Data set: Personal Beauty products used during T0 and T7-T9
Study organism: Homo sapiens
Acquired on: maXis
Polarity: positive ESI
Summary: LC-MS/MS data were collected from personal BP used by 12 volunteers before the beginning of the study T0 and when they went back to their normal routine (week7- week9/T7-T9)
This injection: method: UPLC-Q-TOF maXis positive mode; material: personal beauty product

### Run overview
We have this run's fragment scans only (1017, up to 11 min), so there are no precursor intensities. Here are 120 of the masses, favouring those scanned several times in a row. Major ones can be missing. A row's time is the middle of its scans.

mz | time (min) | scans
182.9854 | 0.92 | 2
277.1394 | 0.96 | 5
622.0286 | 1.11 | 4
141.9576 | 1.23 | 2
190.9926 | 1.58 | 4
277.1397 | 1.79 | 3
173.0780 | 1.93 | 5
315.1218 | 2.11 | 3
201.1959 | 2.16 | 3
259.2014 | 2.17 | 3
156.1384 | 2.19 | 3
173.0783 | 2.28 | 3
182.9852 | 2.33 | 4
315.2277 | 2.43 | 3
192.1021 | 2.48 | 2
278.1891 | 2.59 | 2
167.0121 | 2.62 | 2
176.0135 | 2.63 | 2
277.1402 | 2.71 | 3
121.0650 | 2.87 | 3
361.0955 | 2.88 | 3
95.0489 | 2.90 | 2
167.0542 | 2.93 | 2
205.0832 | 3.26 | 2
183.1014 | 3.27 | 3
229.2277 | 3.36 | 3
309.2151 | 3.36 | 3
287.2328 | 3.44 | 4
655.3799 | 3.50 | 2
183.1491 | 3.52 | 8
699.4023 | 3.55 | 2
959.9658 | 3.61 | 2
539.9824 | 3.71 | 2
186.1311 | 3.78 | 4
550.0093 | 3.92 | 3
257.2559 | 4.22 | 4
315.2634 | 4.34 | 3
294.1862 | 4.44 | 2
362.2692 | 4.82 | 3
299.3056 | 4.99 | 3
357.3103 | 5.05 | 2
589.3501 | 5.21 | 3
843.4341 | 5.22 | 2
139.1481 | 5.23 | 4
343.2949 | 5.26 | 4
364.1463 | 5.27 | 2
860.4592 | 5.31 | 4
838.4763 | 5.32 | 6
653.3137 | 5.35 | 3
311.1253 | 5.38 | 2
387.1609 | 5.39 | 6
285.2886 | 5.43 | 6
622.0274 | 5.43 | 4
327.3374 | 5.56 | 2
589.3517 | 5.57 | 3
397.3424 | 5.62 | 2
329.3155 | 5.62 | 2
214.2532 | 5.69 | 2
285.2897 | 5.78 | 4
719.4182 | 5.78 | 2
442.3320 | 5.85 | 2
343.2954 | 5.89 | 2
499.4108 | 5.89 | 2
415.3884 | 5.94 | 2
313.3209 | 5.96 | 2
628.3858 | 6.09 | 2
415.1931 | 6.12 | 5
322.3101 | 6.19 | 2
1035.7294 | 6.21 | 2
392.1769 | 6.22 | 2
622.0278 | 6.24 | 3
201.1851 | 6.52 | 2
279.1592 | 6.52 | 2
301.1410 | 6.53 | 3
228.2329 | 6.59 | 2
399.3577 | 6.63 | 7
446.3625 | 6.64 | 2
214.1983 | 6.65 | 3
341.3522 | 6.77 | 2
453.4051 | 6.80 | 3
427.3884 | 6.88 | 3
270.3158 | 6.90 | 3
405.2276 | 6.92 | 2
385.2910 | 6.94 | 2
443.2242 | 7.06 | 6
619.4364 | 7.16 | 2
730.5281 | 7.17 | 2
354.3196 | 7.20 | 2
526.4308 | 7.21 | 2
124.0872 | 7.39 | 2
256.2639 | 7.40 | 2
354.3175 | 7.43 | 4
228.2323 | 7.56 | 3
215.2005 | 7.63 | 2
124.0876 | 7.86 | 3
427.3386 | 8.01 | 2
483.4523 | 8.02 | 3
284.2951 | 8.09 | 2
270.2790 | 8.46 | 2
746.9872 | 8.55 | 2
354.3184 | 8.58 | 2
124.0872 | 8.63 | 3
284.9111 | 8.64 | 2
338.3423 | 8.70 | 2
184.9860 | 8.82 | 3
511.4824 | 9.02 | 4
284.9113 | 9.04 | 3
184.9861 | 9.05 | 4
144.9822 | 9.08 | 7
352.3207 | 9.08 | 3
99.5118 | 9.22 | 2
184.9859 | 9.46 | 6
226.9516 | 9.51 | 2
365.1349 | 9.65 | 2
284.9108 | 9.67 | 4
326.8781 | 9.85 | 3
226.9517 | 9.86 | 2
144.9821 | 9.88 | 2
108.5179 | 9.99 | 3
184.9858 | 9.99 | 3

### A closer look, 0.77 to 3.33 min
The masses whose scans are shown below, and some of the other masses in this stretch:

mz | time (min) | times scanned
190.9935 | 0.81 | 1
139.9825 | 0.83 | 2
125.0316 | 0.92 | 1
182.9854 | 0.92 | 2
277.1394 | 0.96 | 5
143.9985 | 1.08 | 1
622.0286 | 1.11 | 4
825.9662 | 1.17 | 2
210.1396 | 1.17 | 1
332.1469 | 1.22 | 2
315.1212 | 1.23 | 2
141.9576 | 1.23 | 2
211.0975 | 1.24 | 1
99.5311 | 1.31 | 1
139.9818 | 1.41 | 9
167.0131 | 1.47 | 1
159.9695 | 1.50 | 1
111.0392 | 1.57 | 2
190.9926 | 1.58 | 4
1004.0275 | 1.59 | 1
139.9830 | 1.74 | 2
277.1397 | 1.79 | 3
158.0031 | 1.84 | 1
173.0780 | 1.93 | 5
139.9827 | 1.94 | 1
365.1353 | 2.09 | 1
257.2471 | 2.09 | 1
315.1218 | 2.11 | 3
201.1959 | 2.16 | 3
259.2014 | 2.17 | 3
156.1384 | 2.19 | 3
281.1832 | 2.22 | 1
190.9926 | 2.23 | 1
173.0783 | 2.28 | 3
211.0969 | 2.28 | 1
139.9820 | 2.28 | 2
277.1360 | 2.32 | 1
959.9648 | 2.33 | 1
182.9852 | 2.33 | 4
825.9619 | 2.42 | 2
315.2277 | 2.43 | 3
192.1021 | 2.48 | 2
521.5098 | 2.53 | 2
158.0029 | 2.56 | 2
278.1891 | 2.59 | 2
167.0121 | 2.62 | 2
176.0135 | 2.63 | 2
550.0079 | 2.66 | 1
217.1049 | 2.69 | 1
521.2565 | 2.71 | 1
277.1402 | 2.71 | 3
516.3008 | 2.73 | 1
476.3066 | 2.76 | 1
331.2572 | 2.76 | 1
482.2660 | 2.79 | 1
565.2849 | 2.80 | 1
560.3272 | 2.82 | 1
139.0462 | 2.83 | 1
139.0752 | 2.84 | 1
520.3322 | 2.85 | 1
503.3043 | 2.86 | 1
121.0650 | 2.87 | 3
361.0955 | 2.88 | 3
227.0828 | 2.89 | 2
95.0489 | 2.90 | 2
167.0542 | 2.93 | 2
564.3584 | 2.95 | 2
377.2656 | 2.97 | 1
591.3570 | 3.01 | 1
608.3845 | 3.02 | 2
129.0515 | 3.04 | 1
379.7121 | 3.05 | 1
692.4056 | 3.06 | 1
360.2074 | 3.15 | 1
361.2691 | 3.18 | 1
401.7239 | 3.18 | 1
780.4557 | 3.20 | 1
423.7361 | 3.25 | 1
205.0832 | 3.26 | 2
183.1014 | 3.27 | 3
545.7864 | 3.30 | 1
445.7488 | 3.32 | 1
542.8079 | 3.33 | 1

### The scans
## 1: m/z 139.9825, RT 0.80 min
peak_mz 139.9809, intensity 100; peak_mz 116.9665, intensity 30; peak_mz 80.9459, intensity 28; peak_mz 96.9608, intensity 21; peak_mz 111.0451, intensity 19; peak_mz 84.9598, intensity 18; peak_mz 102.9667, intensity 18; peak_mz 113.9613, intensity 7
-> Reads as inorganic or metal-containing ion. This scan alone may not settle the call.

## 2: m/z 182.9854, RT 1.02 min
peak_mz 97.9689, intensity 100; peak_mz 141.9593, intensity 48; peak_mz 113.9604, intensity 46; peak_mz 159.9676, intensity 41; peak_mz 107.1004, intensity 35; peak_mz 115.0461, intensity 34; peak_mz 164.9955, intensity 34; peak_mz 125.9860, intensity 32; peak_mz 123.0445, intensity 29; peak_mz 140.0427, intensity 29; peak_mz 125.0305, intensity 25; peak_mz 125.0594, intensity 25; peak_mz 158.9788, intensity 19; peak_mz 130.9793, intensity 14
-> Reads as inorganic or metal-containing ion. This scan alone may not settle the call.

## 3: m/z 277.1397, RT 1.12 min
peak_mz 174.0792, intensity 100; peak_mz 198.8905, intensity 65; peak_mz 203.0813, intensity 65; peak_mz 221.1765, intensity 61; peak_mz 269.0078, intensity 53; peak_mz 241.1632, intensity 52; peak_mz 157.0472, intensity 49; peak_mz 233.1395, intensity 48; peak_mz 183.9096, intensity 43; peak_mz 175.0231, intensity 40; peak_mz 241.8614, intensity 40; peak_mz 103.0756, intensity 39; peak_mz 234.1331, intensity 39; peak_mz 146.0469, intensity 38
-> Neutral losses: HCl to 241.1632, HNCO to 234.1331. No confident formula. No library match.

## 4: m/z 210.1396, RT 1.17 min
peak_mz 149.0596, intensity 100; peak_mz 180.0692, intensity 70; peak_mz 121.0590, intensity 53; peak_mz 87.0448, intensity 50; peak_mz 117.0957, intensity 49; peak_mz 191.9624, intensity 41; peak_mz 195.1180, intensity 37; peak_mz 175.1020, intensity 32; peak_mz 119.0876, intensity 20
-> Neutral losses: H2O + NH3 to 175.1020. No confident formula. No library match.

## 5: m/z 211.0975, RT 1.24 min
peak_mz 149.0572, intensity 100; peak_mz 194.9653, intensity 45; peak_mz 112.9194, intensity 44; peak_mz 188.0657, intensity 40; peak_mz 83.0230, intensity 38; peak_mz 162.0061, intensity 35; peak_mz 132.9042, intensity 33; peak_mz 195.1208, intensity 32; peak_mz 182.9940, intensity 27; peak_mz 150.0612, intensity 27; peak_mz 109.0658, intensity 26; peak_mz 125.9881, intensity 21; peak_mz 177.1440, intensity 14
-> No confident formula. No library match.

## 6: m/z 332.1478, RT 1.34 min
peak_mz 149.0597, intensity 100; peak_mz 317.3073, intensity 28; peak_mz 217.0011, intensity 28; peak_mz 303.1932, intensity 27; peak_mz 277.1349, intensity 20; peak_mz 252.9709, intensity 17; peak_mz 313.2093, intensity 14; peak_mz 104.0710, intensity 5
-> Ion formula probably C18H22NO5+. This scan alone may not settle the call.

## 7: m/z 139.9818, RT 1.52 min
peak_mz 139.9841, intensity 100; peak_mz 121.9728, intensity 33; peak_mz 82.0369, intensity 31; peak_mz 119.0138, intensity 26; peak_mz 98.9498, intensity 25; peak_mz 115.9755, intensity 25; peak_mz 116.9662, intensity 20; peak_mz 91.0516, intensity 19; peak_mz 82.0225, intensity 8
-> Reads as inorganic or metal-containing ion. This scan alone may not settle the call.

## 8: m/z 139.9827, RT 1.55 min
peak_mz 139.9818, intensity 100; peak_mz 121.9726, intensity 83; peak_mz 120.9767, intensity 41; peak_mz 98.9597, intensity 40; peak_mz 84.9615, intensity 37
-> Reads as inorganic or metal-containing ion. This scan alone may not settle the call.

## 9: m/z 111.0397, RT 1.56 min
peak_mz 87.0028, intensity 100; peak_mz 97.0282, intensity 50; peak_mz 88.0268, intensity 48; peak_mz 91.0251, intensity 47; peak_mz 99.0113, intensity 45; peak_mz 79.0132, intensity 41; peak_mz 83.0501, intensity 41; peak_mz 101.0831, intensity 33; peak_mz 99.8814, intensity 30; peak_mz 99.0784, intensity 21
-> Neutral losses: CH4O to 79.0132. No confident formula. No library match.

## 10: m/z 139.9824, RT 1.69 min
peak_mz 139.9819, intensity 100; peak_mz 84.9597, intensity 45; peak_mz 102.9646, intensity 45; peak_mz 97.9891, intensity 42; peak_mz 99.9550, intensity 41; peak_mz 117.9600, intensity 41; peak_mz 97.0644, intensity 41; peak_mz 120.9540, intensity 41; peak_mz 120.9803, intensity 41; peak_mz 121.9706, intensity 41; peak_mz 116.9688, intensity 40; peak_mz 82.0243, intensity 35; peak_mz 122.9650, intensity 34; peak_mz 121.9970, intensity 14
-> Reads as inorganic or metal-containing ion. This scan alone may not settle the call.

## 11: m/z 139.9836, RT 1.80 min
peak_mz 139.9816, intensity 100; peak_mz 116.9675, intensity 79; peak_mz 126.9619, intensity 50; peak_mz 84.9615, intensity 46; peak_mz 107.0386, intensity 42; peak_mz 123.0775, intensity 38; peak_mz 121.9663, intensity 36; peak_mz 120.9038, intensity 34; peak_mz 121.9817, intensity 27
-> Reads as inorganic or metal-containing ion. This scan alone may not settle the call.

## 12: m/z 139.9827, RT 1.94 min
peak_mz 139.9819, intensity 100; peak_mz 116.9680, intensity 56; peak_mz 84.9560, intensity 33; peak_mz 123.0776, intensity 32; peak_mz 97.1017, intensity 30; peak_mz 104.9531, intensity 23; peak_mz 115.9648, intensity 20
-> Reads as inorganic or metal-containing ion. This scan alone may not settle the call.

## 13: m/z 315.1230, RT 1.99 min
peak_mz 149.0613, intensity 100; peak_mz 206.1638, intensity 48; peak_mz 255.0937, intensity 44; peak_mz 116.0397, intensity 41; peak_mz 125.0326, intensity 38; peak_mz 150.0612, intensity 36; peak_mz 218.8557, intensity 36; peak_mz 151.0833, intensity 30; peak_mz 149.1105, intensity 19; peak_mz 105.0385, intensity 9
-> Ion formula probably C18H19O5+. The call may need more than this one scan. Some main peaks are unassigned, so the spectrum may be mixed.

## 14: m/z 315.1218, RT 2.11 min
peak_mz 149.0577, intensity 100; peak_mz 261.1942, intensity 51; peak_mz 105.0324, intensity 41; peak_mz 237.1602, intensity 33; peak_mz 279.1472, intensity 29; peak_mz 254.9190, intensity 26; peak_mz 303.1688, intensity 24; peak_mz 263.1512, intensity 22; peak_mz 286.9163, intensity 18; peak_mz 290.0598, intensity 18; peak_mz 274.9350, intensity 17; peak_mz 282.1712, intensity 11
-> Ion formula probably C18H19O5+. Some main peaks are unassigned, so the spectrum may be mixed.

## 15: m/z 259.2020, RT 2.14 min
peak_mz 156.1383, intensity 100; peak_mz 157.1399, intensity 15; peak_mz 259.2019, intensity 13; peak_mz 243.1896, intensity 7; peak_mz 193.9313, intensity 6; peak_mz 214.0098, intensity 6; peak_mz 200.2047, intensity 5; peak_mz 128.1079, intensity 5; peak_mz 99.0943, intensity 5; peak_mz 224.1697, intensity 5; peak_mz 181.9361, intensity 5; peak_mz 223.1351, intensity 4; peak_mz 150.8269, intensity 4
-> Formula candidates: C13H27N2O3+, score 0.12. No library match.

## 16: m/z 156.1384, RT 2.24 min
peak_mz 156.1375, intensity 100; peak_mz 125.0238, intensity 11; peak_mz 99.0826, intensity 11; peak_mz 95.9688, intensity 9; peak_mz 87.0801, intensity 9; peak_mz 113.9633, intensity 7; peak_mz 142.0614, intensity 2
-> Ion formula probably C9H18NO+.

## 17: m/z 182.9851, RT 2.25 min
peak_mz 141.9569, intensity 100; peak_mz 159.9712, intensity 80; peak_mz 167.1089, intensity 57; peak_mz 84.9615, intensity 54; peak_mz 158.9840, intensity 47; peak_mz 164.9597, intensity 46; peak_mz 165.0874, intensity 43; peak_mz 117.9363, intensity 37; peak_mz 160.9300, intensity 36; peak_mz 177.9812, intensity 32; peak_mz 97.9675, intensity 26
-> Reads as inorganic or metal-containing ion. This scan alone may not settle the call.

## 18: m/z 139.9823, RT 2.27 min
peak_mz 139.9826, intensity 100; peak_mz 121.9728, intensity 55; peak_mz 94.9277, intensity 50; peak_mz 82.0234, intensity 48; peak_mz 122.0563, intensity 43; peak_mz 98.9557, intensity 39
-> Reads as inorganic or metal-containing ion. This scan alone may not settle the call.

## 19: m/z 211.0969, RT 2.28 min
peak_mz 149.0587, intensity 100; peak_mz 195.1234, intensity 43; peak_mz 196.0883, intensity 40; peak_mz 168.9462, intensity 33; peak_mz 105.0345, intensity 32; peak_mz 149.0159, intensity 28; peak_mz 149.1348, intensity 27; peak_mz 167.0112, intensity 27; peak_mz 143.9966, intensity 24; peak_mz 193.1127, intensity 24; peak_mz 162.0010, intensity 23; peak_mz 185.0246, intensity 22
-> Ion formula probably C11H15O4+. The call may need more than this one scan. Some main peaks are unassigned, so the spectrum may be mixed.

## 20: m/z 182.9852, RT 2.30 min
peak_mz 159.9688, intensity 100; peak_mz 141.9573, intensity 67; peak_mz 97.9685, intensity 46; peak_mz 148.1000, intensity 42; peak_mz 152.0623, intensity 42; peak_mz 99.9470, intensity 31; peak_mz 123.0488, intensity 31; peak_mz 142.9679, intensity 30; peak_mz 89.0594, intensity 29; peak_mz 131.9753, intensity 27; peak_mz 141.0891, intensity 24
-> Reads as inorganic or metal-containing ion. This scan alone may not settle the call.

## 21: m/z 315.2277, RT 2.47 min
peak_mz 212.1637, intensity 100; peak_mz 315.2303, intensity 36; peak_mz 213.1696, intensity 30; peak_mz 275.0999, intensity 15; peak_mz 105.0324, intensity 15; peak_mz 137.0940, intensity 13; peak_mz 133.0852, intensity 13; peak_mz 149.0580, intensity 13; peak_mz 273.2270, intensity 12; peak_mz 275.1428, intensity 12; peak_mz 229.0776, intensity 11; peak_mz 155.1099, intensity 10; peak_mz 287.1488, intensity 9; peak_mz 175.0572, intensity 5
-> Formula candidates: C16H31N2O4+, score 0.14. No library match.

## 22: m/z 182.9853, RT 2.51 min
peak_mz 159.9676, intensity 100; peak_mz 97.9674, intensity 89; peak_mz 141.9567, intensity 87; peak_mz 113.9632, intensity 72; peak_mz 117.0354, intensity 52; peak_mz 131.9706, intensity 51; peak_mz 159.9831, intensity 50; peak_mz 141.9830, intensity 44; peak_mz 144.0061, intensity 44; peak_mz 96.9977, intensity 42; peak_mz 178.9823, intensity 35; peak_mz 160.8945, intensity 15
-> Reads as inorganic or metal-containing ion. This scan alone may not settle the call.

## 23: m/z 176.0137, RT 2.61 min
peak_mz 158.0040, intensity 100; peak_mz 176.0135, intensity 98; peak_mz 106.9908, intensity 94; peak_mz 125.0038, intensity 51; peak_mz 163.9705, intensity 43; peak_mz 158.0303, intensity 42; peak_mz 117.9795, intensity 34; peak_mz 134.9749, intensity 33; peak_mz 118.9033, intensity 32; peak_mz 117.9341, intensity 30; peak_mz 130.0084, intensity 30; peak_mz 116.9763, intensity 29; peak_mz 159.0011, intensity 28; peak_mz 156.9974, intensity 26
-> Neutral losses: H2O to 158.0040, CH2O2 to 130.0084. No confident formula. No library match.

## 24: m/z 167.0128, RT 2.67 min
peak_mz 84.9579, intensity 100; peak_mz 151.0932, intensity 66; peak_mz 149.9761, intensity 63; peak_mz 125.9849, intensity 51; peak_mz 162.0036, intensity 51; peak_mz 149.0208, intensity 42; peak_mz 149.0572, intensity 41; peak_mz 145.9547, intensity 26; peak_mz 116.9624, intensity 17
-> Reads as inorganic or metal-containing ion. This scan alone may not settle the call.

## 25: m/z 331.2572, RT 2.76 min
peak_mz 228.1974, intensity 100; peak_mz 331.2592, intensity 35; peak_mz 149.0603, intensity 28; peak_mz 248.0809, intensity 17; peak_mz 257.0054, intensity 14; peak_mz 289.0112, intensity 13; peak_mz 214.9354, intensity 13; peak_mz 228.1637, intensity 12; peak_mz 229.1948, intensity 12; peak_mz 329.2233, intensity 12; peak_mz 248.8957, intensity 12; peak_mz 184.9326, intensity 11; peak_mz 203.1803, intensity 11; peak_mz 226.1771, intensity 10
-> Formula candidates: C17H35N2O4+, score 0.08. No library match.

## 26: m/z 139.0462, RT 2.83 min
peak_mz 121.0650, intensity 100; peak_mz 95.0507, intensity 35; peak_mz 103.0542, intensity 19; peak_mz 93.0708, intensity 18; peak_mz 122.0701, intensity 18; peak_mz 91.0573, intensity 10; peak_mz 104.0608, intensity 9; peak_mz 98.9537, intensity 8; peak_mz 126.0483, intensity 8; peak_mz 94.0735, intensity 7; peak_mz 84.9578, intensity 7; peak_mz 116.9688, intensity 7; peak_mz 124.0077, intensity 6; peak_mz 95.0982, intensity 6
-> No confident formula. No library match.

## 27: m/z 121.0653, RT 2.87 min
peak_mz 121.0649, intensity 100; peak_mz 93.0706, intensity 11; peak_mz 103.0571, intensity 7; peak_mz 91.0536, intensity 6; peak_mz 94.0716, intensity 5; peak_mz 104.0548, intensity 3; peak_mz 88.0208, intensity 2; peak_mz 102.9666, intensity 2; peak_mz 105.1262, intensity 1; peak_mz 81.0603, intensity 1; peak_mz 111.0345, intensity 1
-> Composition C8H9O+; not identified further. This scan alone may not settle the call.

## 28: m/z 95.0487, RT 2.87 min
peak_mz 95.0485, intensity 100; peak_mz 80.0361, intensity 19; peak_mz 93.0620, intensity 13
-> Ion formula probably C6H7O+. Possibly formed in the source.

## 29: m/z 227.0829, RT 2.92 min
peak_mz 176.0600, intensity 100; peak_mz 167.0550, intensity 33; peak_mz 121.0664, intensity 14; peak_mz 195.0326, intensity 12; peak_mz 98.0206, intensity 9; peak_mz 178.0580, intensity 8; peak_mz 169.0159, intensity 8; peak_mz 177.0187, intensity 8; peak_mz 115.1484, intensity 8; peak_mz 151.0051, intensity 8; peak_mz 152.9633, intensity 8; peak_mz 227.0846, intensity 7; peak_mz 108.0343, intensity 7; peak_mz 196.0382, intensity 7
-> No confident formula. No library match.

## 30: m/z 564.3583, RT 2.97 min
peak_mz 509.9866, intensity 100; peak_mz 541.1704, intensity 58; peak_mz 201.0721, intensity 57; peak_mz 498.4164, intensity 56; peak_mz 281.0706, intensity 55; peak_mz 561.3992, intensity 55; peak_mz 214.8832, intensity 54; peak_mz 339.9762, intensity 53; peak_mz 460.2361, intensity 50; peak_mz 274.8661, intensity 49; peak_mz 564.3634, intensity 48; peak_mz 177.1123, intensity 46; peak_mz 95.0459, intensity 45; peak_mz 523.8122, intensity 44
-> Ion formula probably C24H54NO13+. This scan alone may not settle the call. Some main peaks are unassigned, so the spectrum may be mixed.

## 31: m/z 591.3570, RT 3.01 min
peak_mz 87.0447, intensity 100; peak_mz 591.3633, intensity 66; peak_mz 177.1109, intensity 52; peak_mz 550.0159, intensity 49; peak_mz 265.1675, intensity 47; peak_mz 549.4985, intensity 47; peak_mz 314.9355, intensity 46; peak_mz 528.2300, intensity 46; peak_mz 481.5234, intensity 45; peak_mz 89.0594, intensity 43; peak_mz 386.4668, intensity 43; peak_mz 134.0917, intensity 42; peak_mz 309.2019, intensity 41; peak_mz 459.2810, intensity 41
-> [M+H]+ of C26H54O14; best candidate, uncertain: HO-PEG13-OH, OCCOCCOCCOCCOCCOCCOCCOCCOCCOCCOCCOCCOCCO. Some main peaks are unassigned, so the spectrum may be mixed.

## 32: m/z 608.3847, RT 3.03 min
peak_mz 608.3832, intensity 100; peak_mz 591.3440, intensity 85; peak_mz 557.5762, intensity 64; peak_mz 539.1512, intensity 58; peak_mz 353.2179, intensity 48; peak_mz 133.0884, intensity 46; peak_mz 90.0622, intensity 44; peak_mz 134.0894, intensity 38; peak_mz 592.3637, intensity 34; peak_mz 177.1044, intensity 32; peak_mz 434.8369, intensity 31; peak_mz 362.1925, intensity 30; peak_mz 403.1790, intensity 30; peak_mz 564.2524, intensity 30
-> Elutes with scan 31, and together they fit one molecule, C26H54O14, as [M+H]+ there and [M+NH4]+ here. The ion is then C26H58NO14+.

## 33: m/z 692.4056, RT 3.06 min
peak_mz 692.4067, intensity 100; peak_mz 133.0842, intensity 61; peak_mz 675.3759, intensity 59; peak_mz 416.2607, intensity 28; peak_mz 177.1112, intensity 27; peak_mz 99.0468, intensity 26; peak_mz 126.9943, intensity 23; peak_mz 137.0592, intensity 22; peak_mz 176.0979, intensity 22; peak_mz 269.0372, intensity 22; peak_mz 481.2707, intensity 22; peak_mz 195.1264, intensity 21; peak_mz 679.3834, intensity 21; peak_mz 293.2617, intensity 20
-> Neutral losses: NH3 to 675.3759. No confident formula. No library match.

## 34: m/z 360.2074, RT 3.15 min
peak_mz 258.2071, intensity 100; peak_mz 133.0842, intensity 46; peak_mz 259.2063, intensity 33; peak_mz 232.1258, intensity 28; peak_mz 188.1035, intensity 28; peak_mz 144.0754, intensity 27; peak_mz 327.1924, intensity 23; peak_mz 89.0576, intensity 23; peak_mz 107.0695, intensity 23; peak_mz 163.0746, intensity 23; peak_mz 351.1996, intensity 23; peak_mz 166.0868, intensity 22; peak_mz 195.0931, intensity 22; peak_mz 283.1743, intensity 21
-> No confident formula. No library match.

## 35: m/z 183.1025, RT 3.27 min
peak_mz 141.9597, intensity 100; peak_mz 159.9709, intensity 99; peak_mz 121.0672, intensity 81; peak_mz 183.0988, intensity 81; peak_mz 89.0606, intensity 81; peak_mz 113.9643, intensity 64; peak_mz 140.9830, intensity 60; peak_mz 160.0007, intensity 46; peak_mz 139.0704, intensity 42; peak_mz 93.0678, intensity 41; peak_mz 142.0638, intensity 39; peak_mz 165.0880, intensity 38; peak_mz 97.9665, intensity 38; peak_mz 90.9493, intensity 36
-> No confident formula. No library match.

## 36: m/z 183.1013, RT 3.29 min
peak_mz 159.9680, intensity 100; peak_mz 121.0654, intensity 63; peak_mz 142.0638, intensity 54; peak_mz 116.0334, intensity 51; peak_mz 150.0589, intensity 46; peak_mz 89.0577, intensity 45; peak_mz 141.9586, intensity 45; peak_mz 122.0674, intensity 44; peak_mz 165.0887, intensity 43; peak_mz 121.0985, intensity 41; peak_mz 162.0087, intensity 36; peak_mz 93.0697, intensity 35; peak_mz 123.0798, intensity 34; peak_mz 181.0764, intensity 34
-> Ion formula probably C10H15O3+. Some main peaks are unassigned, so the spectrum may be mixed.

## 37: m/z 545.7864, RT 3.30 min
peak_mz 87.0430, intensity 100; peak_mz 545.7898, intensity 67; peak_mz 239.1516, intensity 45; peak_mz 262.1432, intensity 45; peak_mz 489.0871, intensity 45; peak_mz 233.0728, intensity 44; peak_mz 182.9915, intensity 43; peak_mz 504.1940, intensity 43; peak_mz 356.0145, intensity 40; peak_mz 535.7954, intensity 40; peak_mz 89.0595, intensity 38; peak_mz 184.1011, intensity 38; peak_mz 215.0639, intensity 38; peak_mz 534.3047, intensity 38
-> No confident formula. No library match.

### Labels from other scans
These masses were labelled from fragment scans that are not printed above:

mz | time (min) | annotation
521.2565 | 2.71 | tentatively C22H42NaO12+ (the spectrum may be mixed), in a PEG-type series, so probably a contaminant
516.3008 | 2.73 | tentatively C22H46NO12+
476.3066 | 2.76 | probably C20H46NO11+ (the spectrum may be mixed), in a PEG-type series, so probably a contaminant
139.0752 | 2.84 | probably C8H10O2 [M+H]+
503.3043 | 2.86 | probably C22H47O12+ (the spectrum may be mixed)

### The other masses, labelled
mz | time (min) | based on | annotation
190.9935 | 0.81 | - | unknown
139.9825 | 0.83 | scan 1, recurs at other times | probably an inorganic or metal-containing ion (perhaps background, or a peak's tail)
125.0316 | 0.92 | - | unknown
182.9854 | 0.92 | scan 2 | probably an inorganic or metal-containing ion
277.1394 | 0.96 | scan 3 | unknown
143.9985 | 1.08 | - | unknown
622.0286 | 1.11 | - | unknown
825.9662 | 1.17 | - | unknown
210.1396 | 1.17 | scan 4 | unknown
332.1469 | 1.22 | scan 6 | tentatively C18H22NO5+
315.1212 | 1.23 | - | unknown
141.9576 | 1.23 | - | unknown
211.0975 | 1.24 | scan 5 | unknown
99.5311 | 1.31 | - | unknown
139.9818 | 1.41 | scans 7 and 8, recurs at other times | probably an inorganic or metal-containing ion (perhaps background, or a peak's tail)
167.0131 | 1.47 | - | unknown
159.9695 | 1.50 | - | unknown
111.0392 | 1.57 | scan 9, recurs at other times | unknown (perhaps background, or a peak's tail)
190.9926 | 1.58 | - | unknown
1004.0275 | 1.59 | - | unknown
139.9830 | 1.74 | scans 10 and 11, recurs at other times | probably an inorganic or metal-containing ion (perhaps background, or a peak's tail)
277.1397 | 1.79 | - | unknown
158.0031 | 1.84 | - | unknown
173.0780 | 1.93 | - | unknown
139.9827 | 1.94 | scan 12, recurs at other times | probably an inorganic or metal-containing ion (perhaps background, or a peak's tail)
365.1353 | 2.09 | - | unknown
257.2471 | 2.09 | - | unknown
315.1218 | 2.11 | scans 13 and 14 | tentatively C18H19O5+ (the spectrum may be mixed)
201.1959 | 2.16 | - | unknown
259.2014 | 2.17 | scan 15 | unknown
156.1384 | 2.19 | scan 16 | tentatively C9H18NO+
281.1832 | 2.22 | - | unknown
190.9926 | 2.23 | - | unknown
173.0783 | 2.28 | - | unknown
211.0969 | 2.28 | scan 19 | tentatively C11H15O4+ (the spectrum may be mixed)
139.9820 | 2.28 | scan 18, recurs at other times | probably an inorganic or metal-containing ion (perhaps background, or a peak's tail)
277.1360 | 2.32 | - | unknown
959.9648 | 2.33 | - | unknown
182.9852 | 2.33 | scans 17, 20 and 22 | probably an inorganic or metal-containing ion
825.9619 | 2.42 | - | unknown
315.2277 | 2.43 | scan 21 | unknown
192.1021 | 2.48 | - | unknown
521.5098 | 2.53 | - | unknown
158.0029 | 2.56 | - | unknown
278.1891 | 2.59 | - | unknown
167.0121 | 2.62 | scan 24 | probably an inorganic or metal-containing ion
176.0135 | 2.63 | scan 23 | unknown
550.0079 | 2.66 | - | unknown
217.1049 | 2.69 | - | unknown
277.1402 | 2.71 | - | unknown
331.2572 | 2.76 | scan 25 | unknown
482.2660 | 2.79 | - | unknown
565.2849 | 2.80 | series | likely a PEG-type polymer or detergent, in a series with steps of C2H4O
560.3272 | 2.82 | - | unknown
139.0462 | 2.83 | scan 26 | unknown
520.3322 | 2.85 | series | likely a PEG-type polymer or detergent, in a series with steps of C2H4O
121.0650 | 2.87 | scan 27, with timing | probably [M+H-H2O]+ of the molecule that gives 139.0752 (C8H10O2)
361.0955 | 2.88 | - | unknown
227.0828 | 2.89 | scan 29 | unknown
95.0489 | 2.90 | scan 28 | tentatively C6H7O+
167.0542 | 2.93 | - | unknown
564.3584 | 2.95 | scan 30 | tentatively C24H54NO13+ (the spectrum may be mixed), in a PEG-type series, so probably a contaminant
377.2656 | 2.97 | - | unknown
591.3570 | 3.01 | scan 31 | tentatively HO-PEG13-OH, C26H54O14 [M+H]+ (the spectrum may be mixed), usually a lab contaminant
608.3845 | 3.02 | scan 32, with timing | probably [M+NH4]+ of the molecule that gives 591.3570 (tentatively HO-PEG13-OH), usually a lab contaminant
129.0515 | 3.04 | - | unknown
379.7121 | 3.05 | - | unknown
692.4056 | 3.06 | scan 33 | unknown
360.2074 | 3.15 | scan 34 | unknown
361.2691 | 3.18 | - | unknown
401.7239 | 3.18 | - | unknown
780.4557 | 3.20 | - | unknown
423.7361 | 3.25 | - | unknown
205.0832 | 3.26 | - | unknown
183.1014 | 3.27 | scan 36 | tentatively C10H15O3+ (the spectrum may be mixed)
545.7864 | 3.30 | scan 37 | unknown
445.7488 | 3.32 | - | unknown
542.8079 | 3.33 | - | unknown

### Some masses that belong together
- At 2.84 min, 2 masses probably come from one molecule, C8H10O2: 139.0752 [M+H]+ and 121.0650 [M+H-H2O]+.
- At 3.01 min, 2 masses probably come from one molecule, tentatively HO-PEG13-OH (C26H54O14), usually a lab contaminant: 591.3570 [M+H]+ and 608.3845 [M+NH4]+.